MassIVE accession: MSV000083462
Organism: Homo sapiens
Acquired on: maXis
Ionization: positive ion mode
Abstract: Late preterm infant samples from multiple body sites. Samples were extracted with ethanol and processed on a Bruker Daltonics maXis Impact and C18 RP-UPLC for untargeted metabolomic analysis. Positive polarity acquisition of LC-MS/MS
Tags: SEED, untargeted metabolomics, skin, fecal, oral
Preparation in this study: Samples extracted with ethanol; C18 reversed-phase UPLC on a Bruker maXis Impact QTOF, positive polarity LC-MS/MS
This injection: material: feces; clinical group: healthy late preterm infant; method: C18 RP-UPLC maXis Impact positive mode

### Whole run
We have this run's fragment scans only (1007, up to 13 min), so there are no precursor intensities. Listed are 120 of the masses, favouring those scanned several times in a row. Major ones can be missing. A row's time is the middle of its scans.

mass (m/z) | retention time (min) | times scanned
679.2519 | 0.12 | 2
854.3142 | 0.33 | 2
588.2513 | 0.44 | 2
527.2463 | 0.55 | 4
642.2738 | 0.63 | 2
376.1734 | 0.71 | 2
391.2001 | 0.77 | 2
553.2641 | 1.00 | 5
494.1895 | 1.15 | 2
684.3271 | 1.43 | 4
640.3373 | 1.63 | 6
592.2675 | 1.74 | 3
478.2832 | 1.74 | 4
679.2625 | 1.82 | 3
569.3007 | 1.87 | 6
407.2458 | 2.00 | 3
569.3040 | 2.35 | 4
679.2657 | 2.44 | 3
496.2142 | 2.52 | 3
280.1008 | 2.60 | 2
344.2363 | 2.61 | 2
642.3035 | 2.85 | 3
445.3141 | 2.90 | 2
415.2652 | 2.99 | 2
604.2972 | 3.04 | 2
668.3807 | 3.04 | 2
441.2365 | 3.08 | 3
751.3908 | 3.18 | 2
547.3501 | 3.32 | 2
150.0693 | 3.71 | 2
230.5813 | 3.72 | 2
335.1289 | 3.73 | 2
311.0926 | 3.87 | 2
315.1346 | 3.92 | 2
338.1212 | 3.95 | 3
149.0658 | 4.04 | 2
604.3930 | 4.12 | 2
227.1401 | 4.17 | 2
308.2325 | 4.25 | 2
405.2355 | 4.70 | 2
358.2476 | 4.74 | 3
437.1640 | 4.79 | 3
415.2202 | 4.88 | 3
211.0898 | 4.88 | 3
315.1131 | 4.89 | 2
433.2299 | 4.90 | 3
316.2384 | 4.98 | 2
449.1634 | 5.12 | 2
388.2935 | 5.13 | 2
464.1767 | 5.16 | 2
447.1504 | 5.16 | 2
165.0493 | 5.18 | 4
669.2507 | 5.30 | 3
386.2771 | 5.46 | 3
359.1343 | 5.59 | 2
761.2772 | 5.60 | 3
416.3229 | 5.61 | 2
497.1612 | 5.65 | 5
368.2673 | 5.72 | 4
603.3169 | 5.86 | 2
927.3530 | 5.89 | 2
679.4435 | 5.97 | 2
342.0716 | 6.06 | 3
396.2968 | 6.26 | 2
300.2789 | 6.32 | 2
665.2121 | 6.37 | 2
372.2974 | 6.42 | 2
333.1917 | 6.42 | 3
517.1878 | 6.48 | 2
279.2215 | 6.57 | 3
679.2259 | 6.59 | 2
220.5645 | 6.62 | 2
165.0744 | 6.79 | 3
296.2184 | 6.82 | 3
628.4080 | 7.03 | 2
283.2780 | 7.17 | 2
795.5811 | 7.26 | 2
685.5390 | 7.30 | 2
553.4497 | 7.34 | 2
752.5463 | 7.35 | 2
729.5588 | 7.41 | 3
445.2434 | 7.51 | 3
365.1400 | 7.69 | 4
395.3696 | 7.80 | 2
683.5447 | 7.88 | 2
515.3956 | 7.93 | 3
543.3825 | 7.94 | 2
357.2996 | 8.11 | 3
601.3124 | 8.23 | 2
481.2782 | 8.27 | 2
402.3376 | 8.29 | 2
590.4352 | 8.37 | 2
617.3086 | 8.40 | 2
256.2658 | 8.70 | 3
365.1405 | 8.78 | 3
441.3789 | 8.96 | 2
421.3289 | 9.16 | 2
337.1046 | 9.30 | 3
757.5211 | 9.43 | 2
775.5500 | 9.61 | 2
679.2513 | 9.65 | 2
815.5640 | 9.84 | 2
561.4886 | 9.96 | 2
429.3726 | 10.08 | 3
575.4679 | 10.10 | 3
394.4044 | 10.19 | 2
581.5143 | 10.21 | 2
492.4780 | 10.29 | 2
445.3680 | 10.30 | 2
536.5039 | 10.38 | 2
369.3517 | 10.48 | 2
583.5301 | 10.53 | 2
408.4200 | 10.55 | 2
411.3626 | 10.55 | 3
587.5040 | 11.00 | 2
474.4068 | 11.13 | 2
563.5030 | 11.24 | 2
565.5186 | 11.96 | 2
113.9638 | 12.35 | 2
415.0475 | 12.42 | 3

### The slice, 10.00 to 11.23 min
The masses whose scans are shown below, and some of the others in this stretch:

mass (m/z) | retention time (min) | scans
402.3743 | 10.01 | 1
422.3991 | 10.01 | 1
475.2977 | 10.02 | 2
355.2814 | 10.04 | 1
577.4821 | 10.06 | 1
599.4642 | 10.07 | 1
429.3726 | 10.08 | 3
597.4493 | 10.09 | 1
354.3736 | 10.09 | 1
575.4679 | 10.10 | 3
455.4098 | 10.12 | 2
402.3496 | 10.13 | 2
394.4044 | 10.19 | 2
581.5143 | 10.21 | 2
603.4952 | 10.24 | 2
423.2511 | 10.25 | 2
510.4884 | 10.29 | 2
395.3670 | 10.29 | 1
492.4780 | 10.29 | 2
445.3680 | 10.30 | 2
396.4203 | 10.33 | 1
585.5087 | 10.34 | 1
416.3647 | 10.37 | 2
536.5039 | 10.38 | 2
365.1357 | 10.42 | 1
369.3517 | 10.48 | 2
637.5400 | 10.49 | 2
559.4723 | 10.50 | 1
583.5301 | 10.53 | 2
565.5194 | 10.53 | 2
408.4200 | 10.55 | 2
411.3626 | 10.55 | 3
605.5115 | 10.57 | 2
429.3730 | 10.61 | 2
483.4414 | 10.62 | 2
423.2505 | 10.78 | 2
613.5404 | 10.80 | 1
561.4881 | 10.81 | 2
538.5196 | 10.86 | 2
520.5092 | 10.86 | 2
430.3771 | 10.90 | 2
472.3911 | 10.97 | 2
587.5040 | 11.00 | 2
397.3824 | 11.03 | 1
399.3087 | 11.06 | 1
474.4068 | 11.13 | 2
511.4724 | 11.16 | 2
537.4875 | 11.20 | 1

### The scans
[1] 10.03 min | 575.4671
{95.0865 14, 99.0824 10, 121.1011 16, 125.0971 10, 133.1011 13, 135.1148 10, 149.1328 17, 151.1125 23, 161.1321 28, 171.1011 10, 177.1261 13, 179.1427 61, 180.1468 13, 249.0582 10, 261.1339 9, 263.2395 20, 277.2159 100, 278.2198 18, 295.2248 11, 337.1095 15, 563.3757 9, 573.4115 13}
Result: Best ion formula, uncertain: C36H63O5+. Confidence 0.62.
Peak formulas, by exact mass: 95.0865 C7H11+; 121.1011 C9H13+; 125.0971 C8H13O+; 133.1011 C10H13+; 149.1328 C11H17+; 151.1125 C10H15O+; 161.1321 C12H17+; 171.1011 C9H15O3+; 179.1427 C12H19O+; 277.2159 C18H29O2+

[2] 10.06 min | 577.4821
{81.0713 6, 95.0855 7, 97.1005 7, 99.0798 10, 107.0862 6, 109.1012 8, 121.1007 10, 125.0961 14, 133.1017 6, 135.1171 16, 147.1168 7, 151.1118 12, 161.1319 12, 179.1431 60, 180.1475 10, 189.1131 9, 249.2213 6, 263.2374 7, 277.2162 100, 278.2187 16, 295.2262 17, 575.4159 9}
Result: Best ion formula, uncertain: C36H65O5+. Confidence 0.59.
Peak formulas, by exact mass: 95.0855 C7H11+; 97.1005 C7H13+; 99.0798 C6H11O+; 107.0862 C8H11+; 109.1012 C8H13+; 121.1007 C9H13+; 125.0961 C8H13O+; 133.1017 C10H13+; 135.1171 C10H15+; 147.1168 C11H15+; 151.1118 C10H15O+; 161.1319 C12H17+; 179.1431 C12H19O+; 189.1131 C9H17O4+; 249.2213 C17H29O+; 263.2374 C18H31O+; 277.2162 C18H29O2+; 295.2262 C18H31O3+

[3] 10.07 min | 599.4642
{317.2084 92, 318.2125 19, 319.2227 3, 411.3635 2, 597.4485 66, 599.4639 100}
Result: Ion C36H64NaO5+, likely [M+Na]+ of C36H64O5; structure open. Confidence 0.84.
Peak formulas, by exact mass: 317.2084 C18H30NaO3+; 599.4639 precursor

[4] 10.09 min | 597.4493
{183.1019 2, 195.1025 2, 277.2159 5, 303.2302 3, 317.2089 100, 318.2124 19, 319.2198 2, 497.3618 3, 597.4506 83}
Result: Best ion formula, uncertain: C36H62NaO5+. Confidence 0.51.
Possible structures for C36H62O5 [M+Na]+ (probability): 0.18 CCCCCC=CCC=CCCCCCCCC(=O)OOOC(=O)CCCCCCCC=CCC=CCCCCC; 0.05 CCC=CCC=CCC(O)CCCCCCCCC(=O)OC(CC=CCC=CCC)CCCCCCCCC(=O)O; 0.77 other
Peak formulas, by exact mass: 317.2089 C18H30NaO3+; 597.4506 precursor

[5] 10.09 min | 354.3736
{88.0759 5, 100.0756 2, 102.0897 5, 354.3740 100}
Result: Ion C23H48NO+, likely [M+H]+ of C23H47NO; structure open. Confidence 0.79.
Possible structures (probability): 0.17 4-methyl-4-octadecylmorpholin-4-ium, CCCCCCCCCCCCCCCCCC[N+]1(C)CCOCC1 as [M]+; 0.16 4-nonadecylmorpholine, CCCCCCCCCCCCCCCCCCCN1CCOCC1 as [M+H]+; 0.67 other
Peak formulas, by exact mass: 88.0759 C4H10NO+; 100.0756 C5H10NO+; 354.3740 precursor

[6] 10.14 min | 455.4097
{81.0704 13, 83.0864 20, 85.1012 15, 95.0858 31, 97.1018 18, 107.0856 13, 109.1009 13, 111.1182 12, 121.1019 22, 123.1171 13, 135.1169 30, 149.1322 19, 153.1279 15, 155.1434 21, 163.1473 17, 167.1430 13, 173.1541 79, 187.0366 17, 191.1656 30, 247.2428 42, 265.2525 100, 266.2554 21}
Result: Ion C28H55O4+, likely [M+H]+ of C28H54O4; structure open. Confidence 1.00. Likely class: Fatty Acyls.
Peak formulas, by exact mass: 81.0704 C6H9+; 83.0864 C6H11+; 85.1012 C6H13+; 95.0858 C7H11+; 97.1018 C7H13+; 107.0856 C8H11+; 109.1009 C8H13+; 111.1182 C8H15+; 121.1019 C9H13+; 123.1171 C9H15+; 135.1169 C10H15+; 149.1322 C11H17+; 153.1279 C10H17O+; 155.1434 C10H19O+; 163.1473 C12H19+; 167.1430 C11H19O+; 173.1541 C10H21O2+; 191.1656 C10H23O3+; 247.2428 C18H31+; 265.2525 C18H33O+

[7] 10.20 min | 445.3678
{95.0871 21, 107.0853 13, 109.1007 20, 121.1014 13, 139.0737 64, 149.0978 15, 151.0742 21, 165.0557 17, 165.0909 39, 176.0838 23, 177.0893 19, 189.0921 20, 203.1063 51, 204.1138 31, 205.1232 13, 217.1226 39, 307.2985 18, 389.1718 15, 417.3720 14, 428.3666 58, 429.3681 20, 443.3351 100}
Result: Ion C29H49O3+, likely [M+H]+ of C29H48O3; structure open. Confidence 0.73. Likely class: Prenol lipids. This scan alone may not settle the call.
Possible structures for C29H48O3 [M+H]+ (probability): 0.06 Cc1c(C)c2c(c(C)c1O)CCC(C)(CCCC(C)CCCC(C)CCCC(C)C=O)O2 (in silico); 0.03 Cc1c(C)c2c(c(C)c1O)CC(=O)C(C)(CCCC(C)CCCC(C)CCCC(C)C)O2; 0.03 Cc1c(C)c2c(c(C)c1O)CCC(C)(CCCC(C)CCCC(C)CCCC1(C)CO1)O2 (in silico); 0.88 other
Peak formulas, by exact mass: 107.0853 C8H11+; 109.1007 C8H13+; 121.1014 C9H13+; 165.0557 C9H9O3+; 165.0909 C10H13O2+; 176.0838 C11H12O2+•; 189.0921 C12H13O2+; 203.1063 C13H15O2+; 204.1138 C13H16O2+•; 205.1232 C13H17O2+; 217.1226 C14H17O2+; 307.2985 C21H39O+; 417.3720 C28H49O2+ loss of CO; 428.3666 C29H48O2+•

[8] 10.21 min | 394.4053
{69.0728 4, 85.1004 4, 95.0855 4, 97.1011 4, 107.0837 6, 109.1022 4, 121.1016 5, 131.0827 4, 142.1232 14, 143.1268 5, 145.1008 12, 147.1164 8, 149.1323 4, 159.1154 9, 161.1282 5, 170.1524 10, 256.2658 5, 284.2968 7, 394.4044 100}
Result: Ion C26H52NO+, likely [M+H]+ of C26H51NO; structure open. This scan alone may not settle the call. Confidence 0.83.
Possible structures for C26H51NO [M+H]+ (probability): 0.35 N-butyldocos-13-enamide, CCCCCCCCC=CCCCCCCCCCCCC(=O)NCCCC; 0.65 other
Peak formulas, by exact mass: 85.1004 C6H13+; 95.0855 C7H11+; 97.1011 C7H13+; 109.1022 C8H13+; 121.1016 C9H13+; 142.1232 C8H16NO+; 147.1164 C11H15+; 149.1323 C11H17+; 256.2658 C16H34NO+; 284.2968 C18H38NO+; 394.4044 precursor

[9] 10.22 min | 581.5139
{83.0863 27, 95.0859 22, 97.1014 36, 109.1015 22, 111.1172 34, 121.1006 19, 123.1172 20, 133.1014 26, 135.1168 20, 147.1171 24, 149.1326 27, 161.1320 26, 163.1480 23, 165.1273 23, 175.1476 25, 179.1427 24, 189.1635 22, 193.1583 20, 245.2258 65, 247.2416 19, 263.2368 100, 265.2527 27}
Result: Best ion formula, uncertain: C36H69O5+. Confidence 0.72.
Peak formulas, by exact mass: 83.0863 C6H11+; 95.0859 C7H11+; 97.1014 C7H13+; 109.1015 C8H13+; 111.1172 C8H15+; 121.1006 C9H13+; 123.1172 C9H15+; 133.1014 C10H13+; 135.1168 C10H15+; 147.1171 C11H15+; 149.1326 C11H17+; 161.1320 C12H17+; 163.1480 C12H19+; 165.1273 C11H17O+; 175.1476 C13H19+; 179.1427 C12H19O+; 189.1635 C14H21+; 193.1583 C13H21O+; 245.2258 C18H29+; 247.2416 C18H31+; 263.2368 C18H31O+; 265.2527 C18H33O+

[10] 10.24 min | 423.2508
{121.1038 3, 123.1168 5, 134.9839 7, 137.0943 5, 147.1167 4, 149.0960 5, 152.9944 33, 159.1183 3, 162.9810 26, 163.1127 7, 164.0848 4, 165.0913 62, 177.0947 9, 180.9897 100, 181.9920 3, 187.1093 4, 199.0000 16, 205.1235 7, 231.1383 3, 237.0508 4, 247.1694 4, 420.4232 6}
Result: Ion C20H40O7P+, likely [M+H]+ of C20H39O7P; structure open. Confidence 0.79.
Possible structures for C20H39O7P [M+H]+ (probability): 0.39 dibutyl 2-dibutoxyphosphorylbutanedioate, CCCCOC(=O)CC(C(=O)OCCCC)P(=O)(OCCCC)OCCCC; 0.04 (1,4-dioctoxy-1,4-dioxobutan-2-yl)phosphonic acid, CCCCCCCCOC(=O)CC(C(=O)OCCCCCCCC)P(=O)(O)O; 0.57 other
Peak formulas, by exact mass: 123.1168 C9H15+; 134.9839 C3H4O4P+; 149.0960 C10H13O+; 152.9944 C3H6O5P+; 163.1127 C11H15O+; 165.0913 C10H13O2+; 180.9897 C4H6O6P+; 199.0000 C4H8O7P+; 205.1235 C13H17O2+

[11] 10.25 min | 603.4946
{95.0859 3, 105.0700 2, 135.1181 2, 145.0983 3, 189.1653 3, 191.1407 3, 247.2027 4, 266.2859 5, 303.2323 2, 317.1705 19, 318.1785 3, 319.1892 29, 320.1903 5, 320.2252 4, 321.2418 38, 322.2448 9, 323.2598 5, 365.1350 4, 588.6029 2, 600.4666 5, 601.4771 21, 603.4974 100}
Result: By mass alone: 135.1181 C10H15+, 105.0700 C8H9+, 95.0859 C7H11+. Tentative formulas, best first: C33H67N2O7+ 0.12. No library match.

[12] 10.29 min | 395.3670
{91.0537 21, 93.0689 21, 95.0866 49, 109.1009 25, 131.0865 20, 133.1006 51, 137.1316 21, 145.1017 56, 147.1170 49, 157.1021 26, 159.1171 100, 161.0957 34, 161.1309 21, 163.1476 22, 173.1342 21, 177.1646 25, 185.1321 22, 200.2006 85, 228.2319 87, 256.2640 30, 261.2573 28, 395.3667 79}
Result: Best ion formula, uncertain: C29H47+. Confidence 0.80.
Possible structures (probability): 0.21 Ikshusterol, CCC(CCC(C)C1CCC2C3C(O)C=C4CC(O)CCC4(C)C3CCC12C)C(C)C as [M+H-2H2O]+; 0.12 CCC(C=CC(C)C1CCC2C3CC=C4C=CCCC4(C)C3CCC12C)C(C)C as [M+H]+; 0.10 CC=C(CCC(C)C1CCC2C3CC=C4C=CCCC4(C)C3CCC12C)C(C)C as [M+H]+; 0.03 C#CC1CCC2(C)C(=CCC3C2CCC2(C)C(C(C)CCCC(C)C)CCC32)C1 as [M+H]+; 0.54 other
Peak formulas, by exact mass: 91.0537 C7H7+; 93.0689 C7H9+; 95.0866 C7H11+; 109.1009 C8H13+; 131.0865 C10H11+; 133.1006 C10H13+; 137.1316 C10H17+; 145.1017 C11H13+; 147.1170 C11H15+; 157.1021 C12H13+; 159.1171 C12H15+; 163.1476 C12H19+; 177.1646 C13H21+; 185.1321 C14H17+; 261.2573 C19H33+; 395.3667 precursor

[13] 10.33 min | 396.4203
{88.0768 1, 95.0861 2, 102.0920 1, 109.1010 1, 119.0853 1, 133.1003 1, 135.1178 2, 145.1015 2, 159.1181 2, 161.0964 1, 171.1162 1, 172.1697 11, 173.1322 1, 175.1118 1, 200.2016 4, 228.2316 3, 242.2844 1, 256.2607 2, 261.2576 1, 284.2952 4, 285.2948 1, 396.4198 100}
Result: Ion C26H54NO+, likely [M+H]+ of C26H53NO; structure open. Confidence 0.96. Likely class: Fatty Acyls.
Possible structures for C26H53NO [M+H]+ (probability): 0.46 N-hexadecyldecanamide, CCCCCCCCCCCCCCCCNC(=O)CCCCCCCCC; 0.06 N-octyloctadecanamide, CCCCCCCCCCCCCCCCCC(=O)NCCCCCCCC; 0.03 N-tetradecyldodecanamide, CCCCCCCCCCCCCCNC(=O)CCCCCCCCCCC; 0.03 16-methyl-N-octylheptadecanamide, CCCCCCCCNC(=O)CCCCCCCCCCCCCCC(C)C; 0.42 other
Peak formulas, by exact mass: 88.0768 C4H10NO+; 95.0861 C7H11+; 102.0920 C5H12NO+; 109.1010 C8H13+; 135.1178 C10H15+; 172.1697 C10H22NO+; 200.2016 C12H26NO+; 228.2316 C14H30NO+; 242.2844 C16H36N+; 284.2952 C18H38NO+; 396.4198 precursor

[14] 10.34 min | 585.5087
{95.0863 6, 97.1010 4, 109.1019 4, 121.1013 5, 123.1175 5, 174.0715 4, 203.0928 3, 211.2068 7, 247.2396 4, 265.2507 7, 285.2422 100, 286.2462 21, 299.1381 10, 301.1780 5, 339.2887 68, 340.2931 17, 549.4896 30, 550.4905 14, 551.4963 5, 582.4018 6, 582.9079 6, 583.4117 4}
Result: Best ion formula, uncertain: C35H69O6+.
Peak formulas, by exact mass: 95.0863 C7H11+; 109.1019 C8H13+; 121.1013 C9H13+; 123.1175 C9H15+; 211.2068 C14H27O+; 285.2422 C17H33O3+; 339.2887 C21H39O3+; 549.4896 C35H65O4+ loss of 2 H2O

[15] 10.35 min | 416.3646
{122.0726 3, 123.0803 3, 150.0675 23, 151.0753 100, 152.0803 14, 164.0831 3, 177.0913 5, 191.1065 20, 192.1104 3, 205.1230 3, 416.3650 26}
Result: Tentative formulas, best first: C26H46N3O+ 0.49. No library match.

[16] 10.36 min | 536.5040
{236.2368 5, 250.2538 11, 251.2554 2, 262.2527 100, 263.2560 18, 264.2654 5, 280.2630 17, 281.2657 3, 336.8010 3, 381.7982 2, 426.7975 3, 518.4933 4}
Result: Tentatively the lipid Cer 34:2;O2 (C34H65NO3, [M+H]+). Confidence 0.54.
Peak formulas, by exact mass: 236.2368 C16H30N+; 250.2538 C17H32N+; 262.2527 C18H32N+; 280.2630 C18H34NO+; 518.4933 C34H64NO2+ loss of H2O

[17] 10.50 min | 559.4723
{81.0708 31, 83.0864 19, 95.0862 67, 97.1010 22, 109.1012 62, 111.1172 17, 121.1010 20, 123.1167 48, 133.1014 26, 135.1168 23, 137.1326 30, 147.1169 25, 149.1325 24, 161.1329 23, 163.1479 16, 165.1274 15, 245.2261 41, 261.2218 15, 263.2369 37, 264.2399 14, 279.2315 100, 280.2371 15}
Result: Ion formula C36H63O4+; adduct and structure open. Confidence 0.91. Likely class: Fatty Acyls.
Peak formulas, by exact mass: 81.0708 C6H9+; 83.0864 C6H11+; 95.0862 C7H11+; 97.1010 C7H13+; 109.1012 C8H13+; 111.1172 C8H15+; 121.1010 C9H13+; 123.1167 C9H15+; 133.1014 C10H13+; 135.1168 C10H15+; 137.1326 C10H17+; 147.1169 C11H15+; 149.1325 C11H17+; 161.1329 C12H17+; 163.1479 C12H19+; 165.1274 C11H17O+; 245.2261 C18H29+; 261.2218 C18H29O+; 263.2369 C18H31O+; 279.2315 C18H31O2+

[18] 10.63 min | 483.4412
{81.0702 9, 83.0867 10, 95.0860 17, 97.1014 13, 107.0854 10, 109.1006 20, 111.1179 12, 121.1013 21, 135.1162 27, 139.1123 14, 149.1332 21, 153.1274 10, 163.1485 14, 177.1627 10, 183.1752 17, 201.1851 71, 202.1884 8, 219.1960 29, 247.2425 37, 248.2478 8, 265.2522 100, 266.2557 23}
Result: Ion C30H59O4+, likely [M+H]+ of C30H58O4; structure open. Confidence 0.99. Likely class: Fatty Acyls.
Possible structures for C30H58O4 [M+H]+ (probability): 0.16 10-dodecanoyloxyoctadecanoic acid, CCCCCCCCCCCC(=O)OC(CCCCCCCC)CCCCCCCCC(=O)O; 0.08 12-dodecanoyloxyoctadecanoic acid, CCCCCCCCCCCC(=O)OC(CCCCCC)CCCCCCCCCCC(=O)O; 0.04 11-dodecanoyloxyoctadecanoic acid, CCCCCCCCCCCC(=O)OC(CCCCCCC)CCCCCCCCCC(=O)O; 0.04 FAHFA 30:0, CCCCCCCCCCCC(=O)OC(CCCCCCCCC)CCCCCCCC(=O)O; 0.03 13-dodecanoyloxyoctadecanoic acid, CCCCCCCCCCCC(=O)OC(CCCCC)CCCCCCCCCCCC(=O)O; 0.65 other
Peak formulas, by exact mass: 81.0702 C6H9+; 83.0867 C6H11+; 95.0860 C7H11+; 97.1014 C7H13+; 107.0854 C8H11+; 109.1006 C8H13+; 111.1179 C8H15+; 121.1013 C9H13+; 135.1162 C10H15+; 139.1123 C9H15O+; 149.1332 C11H17+; 153.1274 C10H17O+; 163.1485 C12H19+; 177.1627 C13H21+; 183.1752 C12H23O+; 201.1851 C12H25O2+; 219.1960 C12H27O3+; 247.2425 C18H31+; 265.2522 C18H33O+

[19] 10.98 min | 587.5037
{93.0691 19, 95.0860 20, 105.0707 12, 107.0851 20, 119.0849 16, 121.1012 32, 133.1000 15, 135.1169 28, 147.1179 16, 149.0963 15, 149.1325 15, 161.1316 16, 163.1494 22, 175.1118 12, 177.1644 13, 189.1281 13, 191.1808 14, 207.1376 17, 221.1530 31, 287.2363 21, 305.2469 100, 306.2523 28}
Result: Ion formula C38H67O4+; adduct and structure open. Confidence 1.00. Likely class: Fatty Acyls.
Peak formulas, by exact mass: 93.0691 C7H9+; 95.0860 C7H11+; 105.0707 C8H9+; 107.0851 C8H11+; 119.0849 C9H11+; 121.1012 C9H13+; 135.1169 C10H15+; 147.1179 C11H15+; 149.0963 C10H13O+; 149.1325 C11H17+; 161.1316 C12H17+; 163.1494 C12H19+; 175.1118 C12H15O+; 177.1644 C13H21+; 189.1281 C13H17O+; 191.1808 C14H23+; 207.1376 C13H19O2+; 221.1530 C14H21O2+; 287.2363 C20H31O+; 305.2469 C20H33O2+

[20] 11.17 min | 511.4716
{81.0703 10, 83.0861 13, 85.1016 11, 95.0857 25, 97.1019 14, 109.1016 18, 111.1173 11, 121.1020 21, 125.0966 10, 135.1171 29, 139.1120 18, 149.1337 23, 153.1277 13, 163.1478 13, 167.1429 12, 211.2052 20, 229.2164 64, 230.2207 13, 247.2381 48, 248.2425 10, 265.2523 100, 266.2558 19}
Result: Ion formula C32H63O4+; adduct and structure open. Confidence 1.00. Likely class: Fatty Acyls.
Peak formulas, by exact mass: 81.0703 C6H9+; 83.0861 C6H11+; 85.1016 C6H13+; 95.0857 C7H11+; 97.1019 C7H13+; 109.1016 C8H13+; 111.1173 C8H15+; 121.1020 C9H13+; 125.0966 C8H13O+; 135.1171 C10H15+; 139.1120 C9H15O+; 149.1337 C11H17+; 153.1277 C10H17O+; 163.1478 C12H19+; 167.1429 C11H19O+; 211.2052 C14H27O+; 229.2164 C14H29O2+; 265.2523 C18H33O+

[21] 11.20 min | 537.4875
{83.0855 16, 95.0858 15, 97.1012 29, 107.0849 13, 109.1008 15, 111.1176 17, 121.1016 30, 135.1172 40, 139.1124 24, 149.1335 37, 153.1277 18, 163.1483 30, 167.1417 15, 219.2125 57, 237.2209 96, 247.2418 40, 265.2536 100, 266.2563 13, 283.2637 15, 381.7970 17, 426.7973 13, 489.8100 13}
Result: Ion formula C34H65O4+; adduct and structure open. Confidence 1.00. Likely class: Fatty Acyls.
Peak formulas, by exact mass: 83.0855 C6H11+; 95.0858 C7H11+; 97.1012 C7H13+; 107.0849 C8H11+; 109.1008 C8H13+; 111.1176 C8H15+; 121.1016 C9H13+; 135.1172 C10H15+; 139.1124 C9H15O+; 149.1335 C11H17+; 153.1277 C10H17O+; 163.1483 C12H19+; 219.2125 C16H27+; 237.2209 C16H29O+; 247.2418 C18H31+; 265.2536 C18H33O+; 283.2637 C18H35O2+

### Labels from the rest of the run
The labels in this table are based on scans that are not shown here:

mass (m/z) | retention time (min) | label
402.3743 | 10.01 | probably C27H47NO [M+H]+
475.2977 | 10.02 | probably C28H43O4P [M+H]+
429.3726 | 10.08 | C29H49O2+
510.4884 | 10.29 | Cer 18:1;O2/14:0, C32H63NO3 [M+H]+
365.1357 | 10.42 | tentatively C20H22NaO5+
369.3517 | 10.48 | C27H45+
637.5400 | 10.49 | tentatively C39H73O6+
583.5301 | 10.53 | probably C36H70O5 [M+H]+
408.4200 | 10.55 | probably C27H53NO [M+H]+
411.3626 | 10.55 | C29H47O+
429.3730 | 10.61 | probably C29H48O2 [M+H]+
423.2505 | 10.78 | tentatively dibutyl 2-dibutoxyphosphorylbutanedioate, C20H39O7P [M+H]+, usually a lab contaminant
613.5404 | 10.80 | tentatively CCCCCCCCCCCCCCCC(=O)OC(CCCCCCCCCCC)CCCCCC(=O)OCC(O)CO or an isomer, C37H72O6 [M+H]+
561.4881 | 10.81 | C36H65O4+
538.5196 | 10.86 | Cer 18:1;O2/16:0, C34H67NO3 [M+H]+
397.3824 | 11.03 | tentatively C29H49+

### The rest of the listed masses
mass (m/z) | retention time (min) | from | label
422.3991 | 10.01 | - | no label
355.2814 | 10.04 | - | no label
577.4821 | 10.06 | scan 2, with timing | probably [M+H]+ of the molecule that gives 599.4642 (C36H64O5)
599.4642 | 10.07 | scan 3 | probably C36H64O5 [M+Na]+
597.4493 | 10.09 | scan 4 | tentatively C36H62NaO5+
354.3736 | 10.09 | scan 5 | probably C23H47NO [M+H]+
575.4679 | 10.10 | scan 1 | tentatively C36H63O5+
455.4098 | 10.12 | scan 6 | probably C28H54O4 [M+H]+
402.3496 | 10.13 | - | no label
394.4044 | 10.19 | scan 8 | probably C26H51NO [M+H]+
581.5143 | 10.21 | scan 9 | tentatively C36H69O5+
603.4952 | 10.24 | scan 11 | no label
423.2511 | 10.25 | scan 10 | probably C20H39O7P [M+H]+
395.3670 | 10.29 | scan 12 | tentatively C29H47+
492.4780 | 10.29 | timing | probably [M+H-H2O]+ of the molecule that gives 510.4884 (Cer 18:1;O2/14:0)
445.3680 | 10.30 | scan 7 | probably C29H48O3 [M+H]+
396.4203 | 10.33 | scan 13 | probably C26H53NO [M+H]+
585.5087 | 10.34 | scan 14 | tentatively C35H69O6+
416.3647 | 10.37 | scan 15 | no label
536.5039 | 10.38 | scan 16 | tentatively Cer 34:2;O2, C34H65NO3 [M+H]+
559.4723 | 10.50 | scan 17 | C36H63O4+
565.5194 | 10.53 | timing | probably [M+H-H2O]+ of the molecule that gives 583.5301 (C36H70O5)
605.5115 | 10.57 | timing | probably [M+Na]+ of the molecule that gives 583.5301 (C36H70O5)
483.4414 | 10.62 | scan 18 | probably C30H58O4 [M+H]+
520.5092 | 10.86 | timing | probably [M+H-H2O]+ of the molecule that gives 538.5196 (Cer 18:1;O2/16:0)
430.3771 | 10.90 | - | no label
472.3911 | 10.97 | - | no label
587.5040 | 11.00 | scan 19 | C38H67O4+
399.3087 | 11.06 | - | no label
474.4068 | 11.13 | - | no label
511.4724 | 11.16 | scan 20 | C32H63O4+
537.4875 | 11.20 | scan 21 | C34H65O4+

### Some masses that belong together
- At 10.07 min, 2 masses probably come from one molecule, C36H64O5: 599.4642 [M+Na]+ and 577.4821 [M+H]+.
- At 10.29 min, 2 masses probably come from one molecule, Cer 18:1;O2/14:0 (C32H63NO3): 510.4884 [M+H]+ and 492.4780 [M+H-H2O]+.
- At 10.53 min, 3 masses probably come from one molecule, C36H70O5: 583.5301 [M+H]+, 605.5115 [M+Na]+ and 565.5194 [M+H-H2O]+.
- At 10.86 min, 2 masses probably come from one molecule, Cer 18:1;O2/16:0 (C34H67NO3): 538.5196 [M+H]+ and 520.5092 [M+H-H2O]+.